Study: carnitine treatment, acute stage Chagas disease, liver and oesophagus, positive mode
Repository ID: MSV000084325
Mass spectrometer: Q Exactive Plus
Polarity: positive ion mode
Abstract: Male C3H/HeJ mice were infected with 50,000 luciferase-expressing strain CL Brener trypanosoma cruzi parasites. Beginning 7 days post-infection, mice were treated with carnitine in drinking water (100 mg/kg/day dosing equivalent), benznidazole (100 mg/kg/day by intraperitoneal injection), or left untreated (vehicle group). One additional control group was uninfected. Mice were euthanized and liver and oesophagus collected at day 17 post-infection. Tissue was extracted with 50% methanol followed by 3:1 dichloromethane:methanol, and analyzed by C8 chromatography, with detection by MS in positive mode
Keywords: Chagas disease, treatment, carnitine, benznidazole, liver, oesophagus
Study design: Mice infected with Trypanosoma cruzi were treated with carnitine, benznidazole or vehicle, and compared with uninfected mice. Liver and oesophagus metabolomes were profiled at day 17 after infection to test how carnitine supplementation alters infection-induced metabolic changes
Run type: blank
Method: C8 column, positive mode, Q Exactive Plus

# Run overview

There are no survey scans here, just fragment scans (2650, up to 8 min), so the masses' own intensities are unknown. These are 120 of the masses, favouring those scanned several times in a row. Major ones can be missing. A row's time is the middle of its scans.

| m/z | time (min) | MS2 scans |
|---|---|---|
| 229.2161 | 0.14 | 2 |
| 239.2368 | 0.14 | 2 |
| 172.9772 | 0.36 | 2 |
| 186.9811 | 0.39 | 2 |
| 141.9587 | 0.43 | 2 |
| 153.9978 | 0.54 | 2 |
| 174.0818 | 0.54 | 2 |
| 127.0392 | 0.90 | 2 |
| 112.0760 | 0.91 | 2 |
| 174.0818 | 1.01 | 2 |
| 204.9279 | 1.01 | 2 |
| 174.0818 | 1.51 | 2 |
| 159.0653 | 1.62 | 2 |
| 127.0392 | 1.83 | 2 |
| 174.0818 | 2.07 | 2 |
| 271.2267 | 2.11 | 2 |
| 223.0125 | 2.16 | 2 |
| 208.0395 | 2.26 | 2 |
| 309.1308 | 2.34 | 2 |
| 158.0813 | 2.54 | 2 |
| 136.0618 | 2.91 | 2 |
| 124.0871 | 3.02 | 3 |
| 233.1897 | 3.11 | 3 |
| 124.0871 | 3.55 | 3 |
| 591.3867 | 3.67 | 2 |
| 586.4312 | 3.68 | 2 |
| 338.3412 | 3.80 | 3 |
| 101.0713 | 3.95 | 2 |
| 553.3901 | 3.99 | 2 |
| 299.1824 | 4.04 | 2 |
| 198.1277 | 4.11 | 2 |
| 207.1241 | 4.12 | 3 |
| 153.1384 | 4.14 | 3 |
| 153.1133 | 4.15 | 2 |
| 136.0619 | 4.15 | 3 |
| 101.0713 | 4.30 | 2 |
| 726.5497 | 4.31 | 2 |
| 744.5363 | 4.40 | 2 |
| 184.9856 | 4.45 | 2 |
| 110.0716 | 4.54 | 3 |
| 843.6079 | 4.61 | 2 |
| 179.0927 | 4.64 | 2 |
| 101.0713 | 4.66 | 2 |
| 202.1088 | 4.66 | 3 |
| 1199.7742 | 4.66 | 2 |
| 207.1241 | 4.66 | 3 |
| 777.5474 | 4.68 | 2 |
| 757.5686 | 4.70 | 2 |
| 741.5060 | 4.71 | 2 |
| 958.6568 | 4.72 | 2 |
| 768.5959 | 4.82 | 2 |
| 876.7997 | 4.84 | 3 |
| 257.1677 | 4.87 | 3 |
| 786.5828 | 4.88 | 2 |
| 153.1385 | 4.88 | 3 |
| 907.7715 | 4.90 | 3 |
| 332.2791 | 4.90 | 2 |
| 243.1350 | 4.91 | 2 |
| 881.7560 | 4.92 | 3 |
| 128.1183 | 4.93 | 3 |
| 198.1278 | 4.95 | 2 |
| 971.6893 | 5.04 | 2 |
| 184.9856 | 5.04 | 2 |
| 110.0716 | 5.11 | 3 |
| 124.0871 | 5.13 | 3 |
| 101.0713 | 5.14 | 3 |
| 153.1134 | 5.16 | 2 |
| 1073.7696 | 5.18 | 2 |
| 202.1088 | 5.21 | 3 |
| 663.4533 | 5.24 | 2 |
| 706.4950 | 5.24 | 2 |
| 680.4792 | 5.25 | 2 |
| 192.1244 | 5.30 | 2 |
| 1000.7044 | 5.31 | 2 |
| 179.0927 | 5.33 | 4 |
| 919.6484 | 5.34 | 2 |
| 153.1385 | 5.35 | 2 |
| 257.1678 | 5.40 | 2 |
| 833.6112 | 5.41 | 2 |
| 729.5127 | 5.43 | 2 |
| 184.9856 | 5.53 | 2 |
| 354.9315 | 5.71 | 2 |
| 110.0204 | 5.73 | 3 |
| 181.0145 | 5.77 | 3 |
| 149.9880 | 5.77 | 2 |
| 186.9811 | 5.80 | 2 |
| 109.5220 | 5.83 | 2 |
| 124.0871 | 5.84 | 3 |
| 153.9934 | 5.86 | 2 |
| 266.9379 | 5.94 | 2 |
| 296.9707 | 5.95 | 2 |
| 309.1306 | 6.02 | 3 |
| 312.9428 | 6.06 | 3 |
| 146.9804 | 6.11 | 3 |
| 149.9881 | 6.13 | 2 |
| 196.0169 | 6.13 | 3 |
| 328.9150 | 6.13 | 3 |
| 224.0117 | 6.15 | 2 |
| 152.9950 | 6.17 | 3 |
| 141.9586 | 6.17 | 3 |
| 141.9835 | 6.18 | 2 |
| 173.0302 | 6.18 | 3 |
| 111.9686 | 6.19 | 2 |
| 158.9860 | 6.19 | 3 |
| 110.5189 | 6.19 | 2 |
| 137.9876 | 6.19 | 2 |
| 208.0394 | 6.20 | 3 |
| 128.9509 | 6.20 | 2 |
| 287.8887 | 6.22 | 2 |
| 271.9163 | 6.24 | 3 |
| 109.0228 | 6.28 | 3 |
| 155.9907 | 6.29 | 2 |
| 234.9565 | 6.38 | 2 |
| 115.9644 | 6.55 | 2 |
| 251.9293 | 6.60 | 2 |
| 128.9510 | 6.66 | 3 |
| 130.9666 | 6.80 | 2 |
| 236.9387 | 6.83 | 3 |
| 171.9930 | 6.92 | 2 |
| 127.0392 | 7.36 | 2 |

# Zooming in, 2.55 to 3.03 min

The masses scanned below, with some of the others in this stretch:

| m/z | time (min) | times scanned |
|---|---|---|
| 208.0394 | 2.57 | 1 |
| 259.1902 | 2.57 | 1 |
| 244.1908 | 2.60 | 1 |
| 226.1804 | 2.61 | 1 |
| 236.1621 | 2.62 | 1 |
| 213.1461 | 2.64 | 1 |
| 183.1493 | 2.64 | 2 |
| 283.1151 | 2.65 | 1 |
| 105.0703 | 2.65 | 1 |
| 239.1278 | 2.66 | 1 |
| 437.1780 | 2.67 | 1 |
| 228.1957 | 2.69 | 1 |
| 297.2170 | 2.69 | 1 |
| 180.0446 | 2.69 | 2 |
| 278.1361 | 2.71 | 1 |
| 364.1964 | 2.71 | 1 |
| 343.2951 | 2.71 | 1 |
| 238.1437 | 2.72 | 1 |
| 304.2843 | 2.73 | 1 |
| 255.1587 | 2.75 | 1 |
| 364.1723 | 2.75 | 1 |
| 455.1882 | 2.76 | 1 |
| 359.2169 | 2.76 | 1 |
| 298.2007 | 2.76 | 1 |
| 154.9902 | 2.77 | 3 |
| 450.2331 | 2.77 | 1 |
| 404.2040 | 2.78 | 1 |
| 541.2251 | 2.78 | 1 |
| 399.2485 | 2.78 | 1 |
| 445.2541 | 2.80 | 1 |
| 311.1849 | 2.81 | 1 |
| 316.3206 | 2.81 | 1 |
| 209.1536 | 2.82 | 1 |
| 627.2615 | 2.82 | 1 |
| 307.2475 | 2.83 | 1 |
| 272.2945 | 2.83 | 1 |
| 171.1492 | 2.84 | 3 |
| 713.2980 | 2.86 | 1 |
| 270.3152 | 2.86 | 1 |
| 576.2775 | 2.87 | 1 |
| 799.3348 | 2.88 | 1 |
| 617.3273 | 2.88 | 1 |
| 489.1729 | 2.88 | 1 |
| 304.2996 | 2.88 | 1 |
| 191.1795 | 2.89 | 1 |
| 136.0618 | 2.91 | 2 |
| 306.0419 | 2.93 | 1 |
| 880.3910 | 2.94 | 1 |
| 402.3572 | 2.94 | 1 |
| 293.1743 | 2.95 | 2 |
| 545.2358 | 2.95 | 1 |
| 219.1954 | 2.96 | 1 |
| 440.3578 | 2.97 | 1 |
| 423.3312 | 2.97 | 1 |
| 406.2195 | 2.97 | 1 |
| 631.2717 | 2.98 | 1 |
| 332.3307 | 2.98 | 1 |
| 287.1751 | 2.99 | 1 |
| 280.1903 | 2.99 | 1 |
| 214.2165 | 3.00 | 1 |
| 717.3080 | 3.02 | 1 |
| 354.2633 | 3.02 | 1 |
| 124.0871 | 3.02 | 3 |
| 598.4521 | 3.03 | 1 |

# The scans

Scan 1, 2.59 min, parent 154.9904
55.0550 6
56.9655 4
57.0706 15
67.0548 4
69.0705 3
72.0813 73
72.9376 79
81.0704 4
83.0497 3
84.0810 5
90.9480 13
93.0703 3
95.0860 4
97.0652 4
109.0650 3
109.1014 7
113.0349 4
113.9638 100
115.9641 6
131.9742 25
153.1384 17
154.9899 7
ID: Probably not a sample metabolite as such: iron adduct ion, FeC4H7N2O+. Confidence 0.94.

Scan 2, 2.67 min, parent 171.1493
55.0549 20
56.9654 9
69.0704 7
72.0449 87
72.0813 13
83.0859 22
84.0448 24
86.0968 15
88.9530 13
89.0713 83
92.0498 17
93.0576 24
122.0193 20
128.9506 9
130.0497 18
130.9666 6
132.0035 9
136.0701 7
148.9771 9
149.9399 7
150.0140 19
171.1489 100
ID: C9H19N2O+; most likely C9H18N2O as [M+H]+. No structure assigned. Confidence 0.95.

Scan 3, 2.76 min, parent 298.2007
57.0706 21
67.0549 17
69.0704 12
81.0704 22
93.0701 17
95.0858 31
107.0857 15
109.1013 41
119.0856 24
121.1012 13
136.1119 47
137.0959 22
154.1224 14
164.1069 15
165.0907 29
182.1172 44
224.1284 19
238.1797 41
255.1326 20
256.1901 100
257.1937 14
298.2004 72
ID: Assigned product ions: 256.1901 C14H26NO3+, 238.1797 C14H24NO2+, 182.1172 C10H16NO2+, 136.1119 C9H14N+, 109.1013 C8H13+, 95.0858 C7H11+. The ion is C16H28NO4+. Confidence 0.99.

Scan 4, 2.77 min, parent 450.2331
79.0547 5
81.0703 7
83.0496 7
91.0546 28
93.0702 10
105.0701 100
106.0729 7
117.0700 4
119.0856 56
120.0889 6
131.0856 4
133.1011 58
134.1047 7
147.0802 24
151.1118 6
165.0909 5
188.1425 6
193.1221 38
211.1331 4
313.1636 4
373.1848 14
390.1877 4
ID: Assigned ions: 133.1011 C10H13+, 105.0701 C8H9+. C20H36NO10+; most likely C20H32O10 as [M+NH4]+. No structure assigned. Confidence 0.95. Class: Carboxylic acids and derivatives.
Structure candidates for C20H32O10 [M+NH4]+, most likely first: 0.08 5,6,7,8-tetraacetyloxydodecanoic acid, CCCCC(OC(C)=O)C(OC(C)=O)C(OC(C)=O)C(CCCC(=O)O)OC(C)=O; 0.04 CC(=O)OCCC(CC(CC(CC(C)OC(C)=O)OC(C)=O)OC(C)=O)OC(C)=O (in silico); 0.88 none of these

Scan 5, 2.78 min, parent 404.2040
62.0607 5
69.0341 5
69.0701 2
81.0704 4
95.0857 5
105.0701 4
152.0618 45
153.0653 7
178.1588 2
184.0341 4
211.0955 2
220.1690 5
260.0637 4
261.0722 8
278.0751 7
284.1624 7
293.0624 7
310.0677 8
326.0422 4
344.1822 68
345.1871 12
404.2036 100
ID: C20H31NNaO6+; most likely C20H31NO6 as [M+Na]+. No structure assigned. Confidence 0.95.

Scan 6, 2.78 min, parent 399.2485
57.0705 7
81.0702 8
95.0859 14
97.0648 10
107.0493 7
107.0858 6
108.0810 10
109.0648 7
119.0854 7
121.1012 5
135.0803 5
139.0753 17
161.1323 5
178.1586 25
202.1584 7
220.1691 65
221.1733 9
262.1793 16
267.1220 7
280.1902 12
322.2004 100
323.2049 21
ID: Comes out with scan 5, and together they fit one molecule, C20H31NO6, as [M+Na]+ there and [M+NH4]+ here. That would make the ion C20H35N2O6+.

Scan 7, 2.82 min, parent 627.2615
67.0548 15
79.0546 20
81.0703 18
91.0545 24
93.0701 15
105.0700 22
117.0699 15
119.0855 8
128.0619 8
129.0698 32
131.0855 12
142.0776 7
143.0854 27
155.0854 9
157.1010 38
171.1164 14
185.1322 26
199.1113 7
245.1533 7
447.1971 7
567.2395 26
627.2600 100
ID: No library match. Candidate ion formulas, none certain: C25H43N2O16+, score 0.36. Losses from the precursor: C2H4O2 to 567.2395, C6H12O6 to 447.1971. Small ions: 157.1010 C12H13+, 143.0854 C11H11+, 129.0698 C10H9+, 105.0700 C8H9+, 91.0545 C7H7+. Commonly read as 91.0545 (benzyl or tropylium), though other structures fit.

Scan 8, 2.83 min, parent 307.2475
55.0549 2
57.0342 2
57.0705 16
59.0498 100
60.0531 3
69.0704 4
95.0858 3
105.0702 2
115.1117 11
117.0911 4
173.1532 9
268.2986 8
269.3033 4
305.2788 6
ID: C16H35O5+; most likely C16H34O5 as [M+H]+. No structure assigned. Confidence 0.97. Class: Organooxygen compounds.

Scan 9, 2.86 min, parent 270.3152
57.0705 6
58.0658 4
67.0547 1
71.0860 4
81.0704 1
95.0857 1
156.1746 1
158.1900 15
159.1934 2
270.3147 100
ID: The ion is C18H40N+. Confidence 1.00. Class: Organonitrogen compounds.

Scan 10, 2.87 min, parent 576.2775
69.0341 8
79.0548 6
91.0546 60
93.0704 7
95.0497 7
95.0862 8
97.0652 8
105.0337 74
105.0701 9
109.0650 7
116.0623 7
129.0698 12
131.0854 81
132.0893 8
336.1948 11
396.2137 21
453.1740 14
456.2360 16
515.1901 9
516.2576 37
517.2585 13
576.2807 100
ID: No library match. Formula: undetermined. Losses from the precursor: C2H4O2 to 516.2576, C6H12O6 to 396.2137. Small ions: 131.0854 C10H11+, 129.0698 C10H9+, 105.0701 C8H9+, 97.0652 C6H9O+, 91.0546 C7H7+. Commonly read as 91.0546 (benzyl or tropylium), though other structures fit.

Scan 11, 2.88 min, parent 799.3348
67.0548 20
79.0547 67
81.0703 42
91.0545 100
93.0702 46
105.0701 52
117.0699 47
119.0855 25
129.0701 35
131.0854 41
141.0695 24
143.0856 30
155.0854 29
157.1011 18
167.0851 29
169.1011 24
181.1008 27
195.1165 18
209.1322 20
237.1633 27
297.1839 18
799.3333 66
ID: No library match. Formula: undetermined. Small ions: 117.0699 C9H9+, 105.0701 C8H9+, 93.0702 C7H9+, 91.0545 C7H7+, 79.0547 C6H7+. Commonly read as 91.0545 (benzyl or tropylium), though other structures fit.

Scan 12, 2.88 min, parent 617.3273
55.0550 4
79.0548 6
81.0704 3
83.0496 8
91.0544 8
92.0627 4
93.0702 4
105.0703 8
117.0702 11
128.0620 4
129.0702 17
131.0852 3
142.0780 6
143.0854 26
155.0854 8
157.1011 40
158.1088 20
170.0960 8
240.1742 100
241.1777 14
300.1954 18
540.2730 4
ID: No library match. Candidate ion formulas, none certain: C29H49N2O12+, score 0.12. Small ions: 157.1011 C12H13+, 155.0854 C12H11+, 143.0854 C11H11+, 129.0702 C10H9+, 117.0702 C9H9+.

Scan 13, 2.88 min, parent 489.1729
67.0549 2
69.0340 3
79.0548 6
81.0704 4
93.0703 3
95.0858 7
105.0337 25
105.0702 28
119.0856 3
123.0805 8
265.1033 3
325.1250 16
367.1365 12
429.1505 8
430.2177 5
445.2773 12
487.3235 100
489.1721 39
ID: Best ion formula, uncertain: C23H30NaO10+.

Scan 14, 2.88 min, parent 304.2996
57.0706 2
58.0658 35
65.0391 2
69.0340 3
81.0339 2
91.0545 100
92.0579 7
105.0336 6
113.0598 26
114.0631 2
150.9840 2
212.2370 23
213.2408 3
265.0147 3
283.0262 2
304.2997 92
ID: Assigned ions: 212.2370 C14H30N+, 91.0545 C7H7+, 58.0658 C3H8N+. [M]+ of C21H38N: Benzododecinium, CCCCCCCCCCCC[N+](C)(C)Cc1ccccc1, or an isomer much like it. Confidence 0.95. Class: Benzene and substituted derivatives.
Structure candidates for C21H38N [M]+, most likely first: 0.48 Benzododecinium, CCCCCCCCCCCC[N+](C)(C)Cc1ccccc1; 0.52 none of these

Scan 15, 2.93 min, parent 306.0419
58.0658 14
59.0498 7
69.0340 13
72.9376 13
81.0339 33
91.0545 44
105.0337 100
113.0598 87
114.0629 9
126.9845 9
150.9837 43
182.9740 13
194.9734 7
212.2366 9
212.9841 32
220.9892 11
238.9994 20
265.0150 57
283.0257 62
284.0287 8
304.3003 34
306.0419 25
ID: Probably not a sample metabolite as such: iron adduct ion, FeC13H16NO4+. Confidence 0.60.

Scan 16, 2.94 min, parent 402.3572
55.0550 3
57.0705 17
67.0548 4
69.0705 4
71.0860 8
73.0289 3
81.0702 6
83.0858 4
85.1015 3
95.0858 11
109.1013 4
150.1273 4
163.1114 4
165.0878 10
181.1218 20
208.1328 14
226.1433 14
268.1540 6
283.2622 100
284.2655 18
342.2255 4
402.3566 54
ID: The ion is C23H48NO4+. Confidence 0.99.
Structure candidates for C23H48NO4 [M]+, most likely first: 0.37 2-hexadecanoyloxyethyl-bis(2-hydroxyethyl)-methylazanium, CCCCCCCCCCCCCCCC(=O)OCC[N+](C)(CCO)CCO; 0.63 none of these

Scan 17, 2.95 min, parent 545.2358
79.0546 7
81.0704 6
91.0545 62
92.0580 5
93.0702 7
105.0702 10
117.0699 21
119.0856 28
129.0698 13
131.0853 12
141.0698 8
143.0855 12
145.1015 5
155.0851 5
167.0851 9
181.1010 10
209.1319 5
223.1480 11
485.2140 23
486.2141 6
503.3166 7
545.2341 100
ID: Fragment formulas: 485.2140 C25H34NaO8+, 119.0856 C9H11+, 117.0699 C9H9+, 91.0545 C7H7+. C27H38NaO10+; most likely C27H38O10 as [M+Na]+. No structure assigned. Confidence 0.91.

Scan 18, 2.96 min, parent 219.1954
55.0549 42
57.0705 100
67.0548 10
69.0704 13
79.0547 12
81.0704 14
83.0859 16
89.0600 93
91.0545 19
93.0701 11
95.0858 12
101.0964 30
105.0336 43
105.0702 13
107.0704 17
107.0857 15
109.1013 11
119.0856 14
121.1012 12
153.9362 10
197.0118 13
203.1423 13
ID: Fragments: 57.0705 C4H9+, 55.0549 C4H7+. C12H27O3+; most likely C12H26O3 as [M+H]+. No structure assigned. Confidence 0.96. Class: Organooxygen compounds.
Structure candidates for C12H26O3 [M+H]+, most likely first: 0.48 1-[2-(2-butoxyethoxy)ethoxy]butane, CCCCOCCOCCOCCCC; 0.52 none of these

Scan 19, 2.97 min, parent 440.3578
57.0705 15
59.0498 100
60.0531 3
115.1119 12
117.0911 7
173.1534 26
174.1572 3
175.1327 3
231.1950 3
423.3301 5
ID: C22H50NO7+; most likely C22H46O7 as [M+NH4]+. No structure assigned. Confidence 0.95. Class: Organooxygen compounds.
Structure candidates for C22H46O7 [M+NH4]+, most likely first: 0.29 CCCCOCC(C)OCC(C)OCC(C)OCC(C)OCC(C)OCC(C)O; 0.18 CCCCOC(C)COC(C)COC(C)COC(C)COC(C)COC(C)CO; 0.04 CC(C)COC(C)COC(C)COC(C)COC(C)COC(C)COC(C)CO; 0.49 none of these

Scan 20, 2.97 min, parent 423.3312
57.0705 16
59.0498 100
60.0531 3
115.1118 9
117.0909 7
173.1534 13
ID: Elutes with scan 19, and together they fit one molecule, C22H46O7, as [M+NH4]+ there and [M+H]+ here. That would make the ion C22H47O7+.
Structure candidates for C22H46O7 [M+H]+, most likely first: 0.23 CCCCOCC(C)OCC(C)OCC(C)OCC(C)OCC(C)OCC(C)O; 0.06 CCCCOC(C)COC(C)COC(C)COC(C)COC(C)COC(C)CO; 0.05 CC(C)COC(C)COC(C)COC(C)COC(C)COC(C)COC(C)CO; 0.66 none of these

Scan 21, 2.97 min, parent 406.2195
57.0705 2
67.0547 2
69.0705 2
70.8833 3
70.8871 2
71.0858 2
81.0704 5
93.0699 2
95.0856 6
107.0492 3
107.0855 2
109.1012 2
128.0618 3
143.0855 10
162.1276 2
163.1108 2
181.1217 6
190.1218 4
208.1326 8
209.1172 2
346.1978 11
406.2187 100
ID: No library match. Formula: undetermined. Losses from the precursor: C2H4O2 to 346.1978. Small ions: 143.0855 C11H11+, 107.0492 C7H7O+, 95.0856 C7H11+, 81.0704 C6H9+, 57.0705 C4H9+.

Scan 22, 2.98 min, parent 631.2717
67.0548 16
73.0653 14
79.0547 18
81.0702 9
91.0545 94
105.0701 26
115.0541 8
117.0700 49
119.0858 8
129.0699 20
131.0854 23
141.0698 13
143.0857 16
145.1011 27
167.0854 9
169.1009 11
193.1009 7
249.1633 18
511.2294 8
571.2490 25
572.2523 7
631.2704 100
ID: Assigned ions: 571.2490 C29H40NaO10+, 145.1011 C11H13+, 131.0854 C10H11+, 117.0700 C9H9+, 105.0701 C8H9+, 91.0545 C7H7+. C31H44NaO12+; most likely C31H44O12 as [M+Na]+. No structure assigned. Confidence 0.80.

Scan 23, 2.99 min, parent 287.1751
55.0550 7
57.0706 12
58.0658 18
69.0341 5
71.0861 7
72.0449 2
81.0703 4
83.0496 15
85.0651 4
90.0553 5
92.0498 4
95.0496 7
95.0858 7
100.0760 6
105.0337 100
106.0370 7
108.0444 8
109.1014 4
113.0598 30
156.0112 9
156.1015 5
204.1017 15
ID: Fragments: 113.0598 C6H9O2+, 105.0337 C7H5O+, 58.0658 C3H8N+. C17H23N2O2+; most likely C17H22N2O2 as [M+H]+. No structure assigned. Confidence 0.79.

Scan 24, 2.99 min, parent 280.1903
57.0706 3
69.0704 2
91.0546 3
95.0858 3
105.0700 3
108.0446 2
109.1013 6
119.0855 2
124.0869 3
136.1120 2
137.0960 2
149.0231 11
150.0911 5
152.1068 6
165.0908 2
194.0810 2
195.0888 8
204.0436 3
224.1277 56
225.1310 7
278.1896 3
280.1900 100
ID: The ion is C16H26NO3+. Confidence 0.99.

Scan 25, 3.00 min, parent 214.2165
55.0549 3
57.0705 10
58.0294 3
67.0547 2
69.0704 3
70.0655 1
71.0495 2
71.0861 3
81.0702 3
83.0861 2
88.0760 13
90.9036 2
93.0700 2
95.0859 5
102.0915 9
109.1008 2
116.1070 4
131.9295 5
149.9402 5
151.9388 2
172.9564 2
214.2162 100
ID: Assigned product ions: 116.1070 C6H14NO+, 102.0915 C5H12NO+, 95.0859 C7H11+, 88.0760 C4H10NO+, 71.0861 C5H11+, 57.0705 C4H9+. The ion is C13H28NO+. Confidence 1.00.

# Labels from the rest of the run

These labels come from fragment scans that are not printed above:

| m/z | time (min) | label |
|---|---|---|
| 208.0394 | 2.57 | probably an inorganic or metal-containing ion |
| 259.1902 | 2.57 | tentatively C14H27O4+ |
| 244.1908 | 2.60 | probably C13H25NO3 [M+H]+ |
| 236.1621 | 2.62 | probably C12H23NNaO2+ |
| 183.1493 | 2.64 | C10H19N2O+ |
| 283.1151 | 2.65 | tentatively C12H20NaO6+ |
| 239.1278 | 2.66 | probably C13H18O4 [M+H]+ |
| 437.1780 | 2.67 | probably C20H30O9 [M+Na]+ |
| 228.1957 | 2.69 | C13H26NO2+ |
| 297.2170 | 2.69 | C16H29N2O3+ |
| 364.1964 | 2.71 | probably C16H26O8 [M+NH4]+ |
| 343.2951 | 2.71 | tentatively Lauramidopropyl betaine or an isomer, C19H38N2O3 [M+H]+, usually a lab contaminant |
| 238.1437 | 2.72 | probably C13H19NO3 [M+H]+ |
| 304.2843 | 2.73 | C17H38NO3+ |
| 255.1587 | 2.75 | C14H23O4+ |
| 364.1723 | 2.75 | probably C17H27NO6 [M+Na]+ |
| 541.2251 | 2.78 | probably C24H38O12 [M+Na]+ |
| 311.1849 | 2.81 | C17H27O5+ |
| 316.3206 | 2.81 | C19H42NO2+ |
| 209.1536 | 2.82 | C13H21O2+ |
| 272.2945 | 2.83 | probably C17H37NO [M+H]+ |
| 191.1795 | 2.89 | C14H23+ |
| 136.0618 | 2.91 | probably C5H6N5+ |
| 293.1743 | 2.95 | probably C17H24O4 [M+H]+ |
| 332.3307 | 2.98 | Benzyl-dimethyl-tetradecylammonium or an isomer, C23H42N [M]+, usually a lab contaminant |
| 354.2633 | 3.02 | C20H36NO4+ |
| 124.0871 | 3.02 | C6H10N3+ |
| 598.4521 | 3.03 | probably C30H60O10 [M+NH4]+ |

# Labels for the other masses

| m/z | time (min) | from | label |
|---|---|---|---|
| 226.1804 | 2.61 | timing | probably [M+H-H2O]+ of the molecule that gives 244.1908 (C13H25NO3) |
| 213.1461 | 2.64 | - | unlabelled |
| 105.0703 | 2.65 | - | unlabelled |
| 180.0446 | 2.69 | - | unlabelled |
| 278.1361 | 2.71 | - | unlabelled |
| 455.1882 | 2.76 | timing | probably [M+Na]+ of the molecule that gives 450.2331 (C20H32O10) |
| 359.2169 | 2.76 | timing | probably [M+NH4]+ of the molecule that gives 364.1723 (C17H27NO6) |
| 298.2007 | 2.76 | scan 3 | C16H28NO4+ |
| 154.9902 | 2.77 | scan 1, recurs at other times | probably an iron adduct ion (perhaps background, or a peak's tail) |
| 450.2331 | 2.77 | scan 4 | probably C20H32O10 [M+NH4]+ |
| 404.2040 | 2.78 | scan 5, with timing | probably [M+Na]+ of the molecule that gives 399.2485 (C20H31NO6) |
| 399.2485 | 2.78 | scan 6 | probably C20H31NO6 [M+NH4]+ |
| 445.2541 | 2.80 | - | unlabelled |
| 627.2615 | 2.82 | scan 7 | unlabelled |
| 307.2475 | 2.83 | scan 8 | probably C16H34O5 [M+H]+ |
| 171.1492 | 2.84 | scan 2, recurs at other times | probably C9H18N2O [M+H]+ (perhaps background, or a peak's tail) |
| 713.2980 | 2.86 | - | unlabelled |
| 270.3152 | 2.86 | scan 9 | C18H40N+ |
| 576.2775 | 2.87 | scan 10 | unlabelled |
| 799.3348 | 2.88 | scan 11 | unlabelled |
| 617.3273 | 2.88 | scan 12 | unlabelled |
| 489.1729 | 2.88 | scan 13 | tentatively C23H30NaO10+ |
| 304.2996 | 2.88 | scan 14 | Benzododecinium or an isomer, C21H38N [M]+, usually a lab contaminant |
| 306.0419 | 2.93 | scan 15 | probably an iron adduct ion |
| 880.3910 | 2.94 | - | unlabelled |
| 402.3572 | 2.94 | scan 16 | C23H48NO4+ |
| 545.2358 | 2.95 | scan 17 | probably C27H38O10 [M+Na]+ |
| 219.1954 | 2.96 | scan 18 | probably C12H26O3 [M+H]+ |
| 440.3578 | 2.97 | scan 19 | probably C22H46O7 [M+NH4]+ |
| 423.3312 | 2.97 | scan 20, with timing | probably [M+H]+ of the molecule that gives 440.3578 (C22H46O7) |
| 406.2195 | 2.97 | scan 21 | unlabelled |
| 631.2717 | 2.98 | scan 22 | probably C31H44O12 [M+Na]+ |
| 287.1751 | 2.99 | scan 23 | probably C17H22N2O2 [M+H]+ |
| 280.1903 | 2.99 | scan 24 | C16H26NO3+ |
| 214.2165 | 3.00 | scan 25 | C13H28NO+ |
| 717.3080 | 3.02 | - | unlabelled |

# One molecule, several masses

- At 2.60 min, 2 masses probably come from one molecule, C13H25NO3: 244.1908 [M+H]+ and 226.1804 [M+H-H2O]+.
- At 2.75 min, 2 masses probably come from one molecule, C17H27NO6: 364.1723 [M+Na]+ and 359.2169 [M+NH4]+.
- At 2.77 min, 2 masses probably come from one molecule, C20H32O10: 450.2331 [M+NH4]+ and 455.1882 [M+Na]+.
- At 2.78 min, 2 masses probably come from one molecule, C20H31NO6: 399.2485 [M+NH4]+ and 404.2040 [M+Na]+.
- At 2.97 min, 2 masses probably come from one molecule, C22H46O7: 440.3578 [M+NH4]+ and 423.3312 [M+H]+.